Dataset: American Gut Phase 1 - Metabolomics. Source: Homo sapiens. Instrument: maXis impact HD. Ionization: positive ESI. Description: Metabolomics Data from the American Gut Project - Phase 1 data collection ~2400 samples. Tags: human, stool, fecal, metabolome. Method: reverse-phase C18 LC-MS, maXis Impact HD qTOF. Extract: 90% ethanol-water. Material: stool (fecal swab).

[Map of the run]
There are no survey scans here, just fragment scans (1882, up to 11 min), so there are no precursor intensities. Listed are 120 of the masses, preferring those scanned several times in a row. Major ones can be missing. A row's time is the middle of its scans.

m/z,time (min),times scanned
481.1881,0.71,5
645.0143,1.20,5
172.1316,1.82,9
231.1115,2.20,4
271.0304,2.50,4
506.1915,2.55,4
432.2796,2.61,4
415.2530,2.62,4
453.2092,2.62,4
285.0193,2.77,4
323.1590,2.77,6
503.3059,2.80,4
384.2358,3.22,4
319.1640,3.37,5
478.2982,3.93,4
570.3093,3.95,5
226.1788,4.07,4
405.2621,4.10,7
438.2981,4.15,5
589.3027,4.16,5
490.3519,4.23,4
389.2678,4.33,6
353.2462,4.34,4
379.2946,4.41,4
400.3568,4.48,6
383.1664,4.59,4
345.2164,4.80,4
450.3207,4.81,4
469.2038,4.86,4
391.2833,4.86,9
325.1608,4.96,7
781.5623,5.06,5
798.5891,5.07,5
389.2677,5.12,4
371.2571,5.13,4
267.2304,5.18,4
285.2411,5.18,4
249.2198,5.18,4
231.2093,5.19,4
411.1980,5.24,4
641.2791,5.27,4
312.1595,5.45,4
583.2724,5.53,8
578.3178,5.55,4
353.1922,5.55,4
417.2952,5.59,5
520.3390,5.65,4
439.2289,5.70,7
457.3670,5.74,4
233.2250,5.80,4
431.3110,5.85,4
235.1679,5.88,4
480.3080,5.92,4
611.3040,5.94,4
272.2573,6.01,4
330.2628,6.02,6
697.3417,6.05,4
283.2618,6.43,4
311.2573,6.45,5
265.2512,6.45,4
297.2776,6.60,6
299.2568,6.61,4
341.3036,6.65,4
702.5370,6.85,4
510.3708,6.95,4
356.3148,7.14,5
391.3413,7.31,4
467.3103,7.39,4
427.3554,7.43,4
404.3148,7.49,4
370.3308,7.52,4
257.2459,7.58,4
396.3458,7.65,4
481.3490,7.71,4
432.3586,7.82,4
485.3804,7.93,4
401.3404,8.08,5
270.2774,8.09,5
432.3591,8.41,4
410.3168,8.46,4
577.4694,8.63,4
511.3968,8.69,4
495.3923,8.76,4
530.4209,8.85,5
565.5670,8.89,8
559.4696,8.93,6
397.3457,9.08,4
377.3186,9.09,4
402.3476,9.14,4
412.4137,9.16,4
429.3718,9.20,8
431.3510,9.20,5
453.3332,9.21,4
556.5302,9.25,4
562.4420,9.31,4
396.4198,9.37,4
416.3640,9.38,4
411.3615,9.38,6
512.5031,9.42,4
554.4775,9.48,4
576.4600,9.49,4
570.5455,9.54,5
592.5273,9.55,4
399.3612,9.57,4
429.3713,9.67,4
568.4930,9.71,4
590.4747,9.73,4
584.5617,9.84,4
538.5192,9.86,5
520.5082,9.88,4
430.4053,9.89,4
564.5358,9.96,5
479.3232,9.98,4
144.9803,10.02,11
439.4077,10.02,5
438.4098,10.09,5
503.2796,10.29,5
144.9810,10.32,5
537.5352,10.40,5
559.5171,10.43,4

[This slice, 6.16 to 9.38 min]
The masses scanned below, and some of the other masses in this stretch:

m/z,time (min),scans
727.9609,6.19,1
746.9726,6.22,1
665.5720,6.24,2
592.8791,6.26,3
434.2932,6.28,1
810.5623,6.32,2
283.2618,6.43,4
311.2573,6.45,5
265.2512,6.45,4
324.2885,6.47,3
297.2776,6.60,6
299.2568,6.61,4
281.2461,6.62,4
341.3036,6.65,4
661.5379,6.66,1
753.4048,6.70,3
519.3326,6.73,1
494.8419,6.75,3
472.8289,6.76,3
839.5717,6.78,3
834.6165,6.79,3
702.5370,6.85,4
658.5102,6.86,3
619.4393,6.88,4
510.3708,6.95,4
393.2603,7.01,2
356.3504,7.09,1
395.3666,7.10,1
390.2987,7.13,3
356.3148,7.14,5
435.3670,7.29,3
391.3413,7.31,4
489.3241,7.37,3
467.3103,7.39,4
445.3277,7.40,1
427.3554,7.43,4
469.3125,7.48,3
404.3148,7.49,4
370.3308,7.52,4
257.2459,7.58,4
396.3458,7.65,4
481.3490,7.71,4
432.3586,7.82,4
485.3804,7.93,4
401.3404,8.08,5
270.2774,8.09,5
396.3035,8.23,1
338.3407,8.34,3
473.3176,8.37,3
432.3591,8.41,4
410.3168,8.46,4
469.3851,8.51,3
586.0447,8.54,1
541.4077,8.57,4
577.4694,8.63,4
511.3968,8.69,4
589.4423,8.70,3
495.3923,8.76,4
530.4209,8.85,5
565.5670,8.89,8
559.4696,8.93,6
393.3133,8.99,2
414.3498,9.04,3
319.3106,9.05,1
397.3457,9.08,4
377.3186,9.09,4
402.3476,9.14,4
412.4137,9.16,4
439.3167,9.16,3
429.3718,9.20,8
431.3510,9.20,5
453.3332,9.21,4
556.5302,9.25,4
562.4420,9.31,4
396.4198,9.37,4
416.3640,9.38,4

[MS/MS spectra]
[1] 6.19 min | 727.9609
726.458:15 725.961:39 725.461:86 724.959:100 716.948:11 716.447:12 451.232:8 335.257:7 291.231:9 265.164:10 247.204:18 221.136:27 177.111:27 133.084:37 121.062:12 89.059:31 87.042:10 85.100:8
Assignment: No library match. Formula: undetermined. By mass alone: 89.059 C4H9O2+, 87.042 C4H7O2+, 85.100 C6H13+.

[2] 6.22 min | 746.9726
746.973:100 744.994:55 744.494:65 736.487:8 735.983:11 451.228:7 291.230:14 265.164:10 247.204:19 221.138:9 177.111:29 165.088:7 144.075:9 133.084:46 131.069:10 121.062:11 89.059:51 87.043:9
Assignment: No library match. Formula: undetermined. By mass alone: 144.075 C5H10N3O2+, 89.059 C4H9O2+, 87.043 C4H7O2+.

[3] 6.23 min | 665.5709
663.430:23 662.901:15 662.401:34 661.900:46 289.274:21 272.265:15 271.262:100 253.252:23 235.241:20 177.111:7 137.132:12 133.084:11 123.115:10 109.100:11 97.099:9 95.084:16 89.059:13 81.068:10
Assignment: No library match. Formula: undetermined. By mass alone: 137.132 C10H17+, 123.115 C9H15+, 109.100 C8H13+, 97.099 C7H13+, 95.084 C7H11+, 89.059 C4H9O2+, 81.068 C6H9+.

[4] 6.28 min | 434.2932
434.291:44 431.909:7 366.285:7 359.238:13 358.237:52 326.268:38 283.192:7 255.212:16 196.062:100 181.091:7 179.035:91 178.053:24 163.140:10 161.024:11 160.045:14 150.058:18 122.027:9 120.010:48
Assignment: Tentatively CCCCCCCCCCCCCCCC(=O)NC(CSCC(O)CO)C(=O)O or a related isomer (C22H43NO5S, [M+H]+). Likely class: Carboxylic acids and derivatives.
Fragment ions:
  120.010 = C3H6NO2S+
  122.027 = C3H8NO2S+
  179.035 = C6H11O4S+
  196.062 = C6H14NO4S+
  255.212 = C16H31S+
  358.237 = C19H36NO3S+
  434.291 = C22H44NO5S+ (precursor)

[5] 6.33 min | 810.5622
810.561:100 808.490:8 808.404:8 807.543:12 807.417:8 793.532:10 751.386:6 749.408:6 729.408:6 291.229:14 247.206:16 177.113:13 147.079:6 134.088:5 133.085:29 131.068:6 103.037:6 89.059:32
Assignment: Ion formula probably C45H81NO9P+. A better scan would help confirm this.
Fragment ions:
  131.068 = C6H11O3+
  147.079 = C10H11O+
  291.229 = C19H31O2+
  793.532 = C45H78O9P+
  810.561 = C45H81NO9P+ (precursor)

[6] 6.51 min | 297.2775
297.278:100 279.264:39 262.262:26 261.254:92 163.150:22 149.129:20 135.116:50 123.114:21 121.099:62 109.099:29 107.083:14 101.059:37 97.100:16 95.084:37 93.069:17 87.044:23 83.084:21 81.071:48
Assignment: C19H37O2+; most likely C19H36O2 as [M+H]+. No structure assigned.
Fragment ions:
  83.084 = C6H11+
  87.044 = C4H7O2+
  93.069 = C7H9+
  95.084 = C7H11+
  97.100 = C7H13+
  101.059 = C5H9O2+
  107.083 = C8H11+
  109.099 = C8H13+
  121.099 = C9H13+
  135.116 = C10H15+
  261.254 = C19H33+
  279.264 = C19H35O+
  297.278 = C19H37O2+ (precursor)

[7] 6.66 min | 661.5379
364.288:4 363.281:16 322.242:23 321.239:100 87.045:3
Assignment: The ion is C41H73O6+. A better scan would help confirm this.
Fragment ions:
  321.239 = C20H33O3+

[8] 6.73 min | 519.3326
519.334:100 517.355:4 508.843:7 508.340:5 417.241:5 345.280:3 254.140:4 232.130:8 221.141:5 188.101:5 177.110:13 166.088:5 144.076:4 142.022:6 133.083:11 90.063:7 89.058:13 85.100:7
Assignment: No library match. Formula: undetermined. By mass alone: 89.058 C4H9O2+, 85.100 C6H13+.

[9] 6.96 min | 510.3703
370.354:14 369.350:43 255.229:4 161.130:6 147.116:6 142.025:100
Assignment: Level 3: C29H52NO4P | [M+H]+ | CC(C)CCCC(C)C1CCC2C3CC=C4CC(OP(=O)(O)OCCN)CCC4(C)C3CCC12C or isomer.
Fragment ions:
  142.025 = C2H9NO4P+
  147.116 = C11H15+
  161.130 = C12H17+
  369.350 = C27H45+

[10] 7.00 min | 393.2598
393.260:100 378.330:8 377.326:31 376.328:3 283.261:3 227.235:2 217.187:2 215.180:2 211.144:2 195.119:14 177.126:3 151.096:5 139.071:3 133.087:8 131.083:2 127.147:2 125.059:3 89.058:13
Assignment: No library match. Formula: undetermined. By mass alone: 127.147 C9H19+, 89.058 C4H9O2+.

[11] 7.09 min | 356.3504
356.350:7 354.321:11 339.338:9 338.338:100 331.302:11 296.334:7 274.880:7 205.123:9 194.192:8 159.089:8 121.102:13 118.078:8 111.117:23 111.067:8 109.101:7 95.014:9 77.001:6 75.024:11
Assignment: The ion is C22H46NO2+.
Fragment ions:
  109.101 = C8H13+
  111.117 = C8H15+
  338.338 = C22H44NO+
  356.350 = C22H46NO2+ (precursor)

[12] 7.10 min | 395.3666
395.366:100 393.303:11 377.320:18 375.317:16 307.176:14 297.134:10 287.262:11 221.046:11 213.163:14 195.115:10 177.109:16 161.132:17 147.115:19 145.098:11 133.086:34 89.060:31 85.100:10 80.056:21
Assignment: Ion formula probably C29H47+. A better scan would help confirm this. Much of the strong signal is not assigned to this ion.

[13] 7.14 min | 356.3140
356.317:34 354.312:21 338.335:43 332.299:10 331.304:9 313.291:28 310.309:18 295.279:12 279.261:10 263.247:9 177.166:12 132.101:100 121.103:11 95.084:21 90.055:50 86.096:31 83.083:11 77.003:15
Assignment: The ion is C21H42NO3+. Likely class: Carboxylic acids and derivatives.
Fragment ions:
  86.096 = C5H12N+
  90.055 = C3H8NO2+
  95.084 = C7H11+
  132.101 = C6H14NO2+
  310.309 = C20H40NO+

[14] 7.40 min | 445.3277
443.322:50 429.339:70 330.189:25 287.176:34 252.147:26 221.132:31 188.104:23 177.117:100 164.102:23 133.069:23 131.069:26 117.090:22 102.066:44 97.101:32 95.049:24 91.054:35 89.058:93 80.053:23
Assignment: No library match. Formula: undetermined. By mass alone: 117.090 C6H13O2+, 97.101 C7H13+, 95.049 C6H7O+, 91.054 C7H7+, 89.058 C4H9O2+.

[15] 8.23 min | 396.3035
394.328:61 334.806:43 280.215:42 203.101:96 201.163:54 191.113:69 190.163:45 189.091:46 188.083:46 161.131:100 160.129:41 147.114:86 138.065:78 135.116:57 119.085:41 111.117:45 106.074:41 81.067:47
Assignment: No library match. Formula: undetermined. By mass alone: 161.131 C12H17+, 135.116 C10H15+, 119.085 C9H11+.

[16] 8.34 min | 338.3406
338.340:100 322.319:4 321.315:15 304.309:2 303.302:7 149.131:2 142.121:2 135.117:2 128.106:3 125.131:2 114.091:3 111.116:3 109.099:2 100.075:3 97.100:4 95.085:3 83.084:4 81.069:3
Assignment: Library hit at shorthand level: FA 22:1 amide | C22H43NO | [M+H]+. Belongs to fatty acid amide.
Fragment ions:
  81.069 = C6H9+
  83.084 = C6H11+
  95.085 = C7H11+
  97.100 = C7H13+
  100.075 = C5H10NO+
  109.099 = C8H13+
  111.116 = C8H15+
  114.091 = C6H12NO+
  125.131 = C9H17+
  128.106 = C7H14NO+
  142.121 = C8H16NO+
  149.131 = C11H17+
  303.302 = C22H39+
  338.340 = C22H44NO+ (precursor)

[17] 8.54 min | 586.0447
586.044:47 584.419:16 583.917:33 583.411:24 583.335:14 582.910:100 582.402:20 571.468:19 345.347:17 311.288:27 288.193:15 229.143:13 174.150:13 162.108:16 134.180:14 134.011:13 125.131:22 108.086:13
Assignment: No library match. Formula: undetermined. By mass alone: 125.131 C9H17+.

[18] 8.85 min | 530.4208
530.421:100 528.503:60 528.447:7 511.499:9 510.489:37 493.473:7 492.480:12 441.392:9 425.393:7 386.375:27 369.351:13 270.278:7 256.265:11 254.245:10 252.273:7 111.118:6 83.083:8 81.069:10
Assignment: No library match. Formula: undetermined. By mass alone: 81.069 C6H9+.

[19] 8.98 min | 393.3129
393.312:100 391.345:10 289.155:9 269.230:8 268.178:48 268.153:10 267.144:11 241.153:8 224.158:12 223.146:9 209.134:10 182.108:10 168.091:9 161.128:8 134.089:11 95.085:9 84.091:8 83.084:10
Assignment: Ion formula probably C28H41O+. A better scan would help confirm this.

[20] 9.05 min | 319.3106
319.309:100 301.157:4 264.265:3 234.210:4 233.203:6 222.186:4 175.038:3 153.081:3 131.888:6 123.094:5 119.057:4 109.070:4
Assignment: Ion formula probably C21H39N2+. A better scan would help confirm this.

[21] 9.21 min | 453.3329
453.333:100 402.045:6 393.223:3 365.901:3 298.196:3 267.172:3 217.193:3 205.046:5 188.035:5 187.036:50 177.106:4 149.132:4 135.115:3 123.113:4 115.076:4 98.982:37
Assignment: The ion is C30H45O3+. A better scan would help confirm this.
Fragment ions:
  135.115 = C10H15+
  149.132 = C11H17+
  187.036 = C11H7O3+
  217.193 = C16H25+
  267.172 = C19H23O+
  453.333 = C30H45O3+ (precursor)

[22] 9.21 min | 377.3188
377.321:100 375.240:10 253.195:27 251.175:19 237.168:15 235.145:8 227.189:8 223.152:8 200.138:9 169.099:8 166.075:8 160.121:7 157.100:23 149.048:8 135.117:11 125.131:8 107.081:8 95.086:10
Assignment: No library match. Formula: undetermined. By mass alone: 169.099 C13H13+, 157.100 C12H13+, 125.131 C9H17+.

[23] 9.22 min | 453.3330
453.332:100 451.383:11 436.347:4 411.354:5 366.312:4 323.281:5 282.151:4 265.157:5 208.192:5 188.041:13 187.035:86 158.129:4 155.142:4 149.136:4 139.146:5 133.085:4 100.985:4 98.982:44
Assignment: The ion is C30H45O3+. A better scan would help confirm this. Much of the strong signal is not assigned to this ion.

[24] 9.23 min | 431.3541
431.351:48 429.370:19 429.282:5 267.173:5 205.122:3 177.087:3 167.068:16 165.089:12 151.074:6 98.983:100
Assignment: Ion formula probably C28H47O3+. A better scan would help confirm this. Much of the strong signal is not assigned to this ion.

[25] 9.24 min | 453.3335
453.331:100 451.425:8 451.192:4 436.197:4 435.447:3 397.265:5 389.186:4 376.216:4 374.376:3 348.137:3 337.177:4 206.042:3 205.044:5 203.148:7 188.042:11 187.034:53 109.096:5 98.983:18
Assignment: The ion is C30H45O3+. A better scan would help confirm this.

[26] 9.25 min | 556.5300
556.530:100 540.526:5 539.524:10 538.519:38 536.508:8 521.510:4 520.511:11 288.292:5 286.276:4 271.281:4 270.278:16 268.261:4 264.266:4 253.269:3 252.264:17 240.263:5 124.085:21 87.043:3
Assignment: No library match. Formula: undetermined. By mass alone: 87.043 C4H7O2+.

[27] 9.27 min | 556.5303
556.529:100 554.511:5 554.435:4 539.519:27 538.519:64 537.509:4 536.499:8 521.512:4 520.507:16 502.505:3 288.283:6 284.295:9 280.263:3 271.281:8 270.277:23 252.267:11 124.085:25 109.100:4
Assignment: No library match. Formula: undetermined. Precursor loses H2O to 538.519, 2 H2O to 520.507. By mass alone: 124.085 C6H10N3+, 109.100 C8H13+.

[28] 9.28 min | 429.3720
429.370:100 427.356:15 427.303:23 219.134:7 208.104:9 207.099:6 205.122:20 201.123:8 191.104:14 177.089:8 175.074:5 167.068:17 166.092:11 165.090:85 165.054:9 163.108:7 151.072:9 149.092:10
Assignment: The ion is C29H49O2+.

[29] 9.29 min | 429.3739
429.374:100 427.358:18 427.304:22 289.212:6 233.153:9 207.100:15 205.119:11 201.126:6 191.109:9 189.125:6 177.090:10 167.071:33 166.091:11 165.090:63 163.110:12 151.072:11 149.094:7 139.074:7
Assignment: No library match. Formula: undetermined.

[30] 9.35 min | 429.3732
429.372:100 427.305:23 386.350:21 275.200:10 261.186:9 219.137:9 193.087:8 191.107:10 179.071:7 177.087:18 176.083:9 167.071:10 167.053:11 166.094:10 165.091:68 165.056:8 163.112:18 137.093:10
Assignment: Ion formula probably C29H49O2+.

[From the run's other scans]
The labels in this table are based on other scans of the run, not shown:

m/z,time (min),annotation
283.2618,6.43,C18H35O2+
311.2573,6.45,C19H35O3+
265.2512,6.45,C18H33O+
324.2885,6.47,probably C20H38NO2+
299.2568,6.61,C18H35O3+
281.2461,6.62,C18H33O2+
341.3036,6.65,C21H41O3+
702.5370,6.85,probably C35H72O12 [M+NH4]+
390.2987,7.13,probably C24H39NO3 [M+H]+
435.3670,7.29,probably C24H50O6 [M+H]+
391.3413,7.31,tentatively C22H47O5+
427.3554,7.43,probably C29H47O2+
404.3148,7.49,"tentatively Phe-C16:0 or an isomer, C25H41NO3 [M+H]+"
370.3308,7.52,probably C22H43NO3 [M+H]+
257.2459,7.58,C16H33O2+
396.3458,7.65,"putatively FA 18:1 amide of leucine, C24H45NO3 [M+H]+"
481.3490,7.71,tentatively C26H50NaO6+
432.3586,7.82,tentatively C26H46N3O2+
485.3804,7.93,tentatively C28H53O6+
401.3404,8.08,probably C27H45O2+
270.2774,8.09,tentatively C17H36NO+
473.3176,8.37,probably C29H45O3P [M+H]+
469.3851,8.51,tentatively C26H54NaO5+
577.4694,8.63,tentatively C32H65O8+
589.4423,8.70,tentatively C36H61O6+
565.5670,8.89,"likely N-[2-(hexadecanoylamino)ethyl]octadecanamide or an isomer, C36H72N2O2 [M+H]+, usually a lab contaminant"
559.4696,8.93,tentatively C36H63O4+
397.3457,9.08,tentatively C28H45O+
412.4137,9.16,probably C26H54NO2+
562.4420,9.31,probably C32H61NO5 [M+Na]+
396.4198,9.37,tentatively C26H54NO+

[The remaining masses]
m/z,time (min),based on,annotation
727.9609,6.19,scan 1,no label
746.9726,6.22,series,"likely a PEG-type polymer or detergent, in a series with steps of C2H4O"
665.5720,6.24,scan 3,no label
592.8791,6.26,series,"likely a PEG-type polymer or detergent, in a series with steps of C2H4O"
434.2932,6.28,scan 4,"tentatively CCCCCCCCCCCCCCCC(=O)NC(CSCC(O)CO)C(=O)O or an isomer, C22H43NO5S [M+H]+"
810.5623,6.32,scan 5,tentatively C45H81NO9P+
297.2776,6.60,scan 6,probably C19H36O2 [M+H]+
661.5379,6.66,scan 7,probably C41H73O6+
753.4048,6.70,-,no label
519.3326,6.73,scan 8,no label
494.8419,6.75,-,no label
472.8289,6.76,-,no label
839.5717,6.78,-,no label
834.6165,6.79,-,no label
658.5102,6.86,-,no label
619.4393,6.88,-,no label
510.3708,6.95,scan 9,"tentatively CC(C)CCCC(C)C1CCC2C3CC=C4CC(OP(=O)(O)OCCN)CCC4(C)C3CCC12C or an isomer, C29H52NO4P [M+H]+"
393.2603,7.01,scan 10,no label
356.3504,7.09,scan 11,C22H46NO2+
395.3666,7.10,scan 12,tentatively C29H47+ (the spectrum may be mixed)
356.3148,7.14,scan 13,C21H42NO3+
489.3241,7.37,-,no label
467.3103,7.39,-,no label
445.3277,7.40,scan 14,no label
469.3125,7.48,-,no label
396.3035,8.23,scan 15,no label
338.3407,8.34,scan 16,"putatively FA 22:1 amide, C22H43NO [M+H]+, usually a lab contaminant"
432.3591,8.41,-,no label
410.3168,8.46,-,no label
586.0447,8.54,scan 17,no label
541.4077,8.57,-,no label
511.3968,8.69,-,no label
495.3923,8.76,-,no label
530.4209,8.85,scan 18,no label
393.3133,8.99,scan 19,tentatively C28H41O+
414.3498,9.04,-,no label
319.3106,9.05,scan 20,tentatively C21H39N2+
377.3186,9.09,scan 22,no label
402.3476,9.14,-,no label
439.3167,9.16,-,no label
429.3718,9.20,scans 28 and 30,probably C29H49O2+
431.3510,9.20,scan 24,tentatively C28H47O3+ (the spectrum may be mixed)
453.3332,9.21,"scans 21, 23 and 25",probably C30H45O3+
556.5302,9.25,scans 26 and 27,no label
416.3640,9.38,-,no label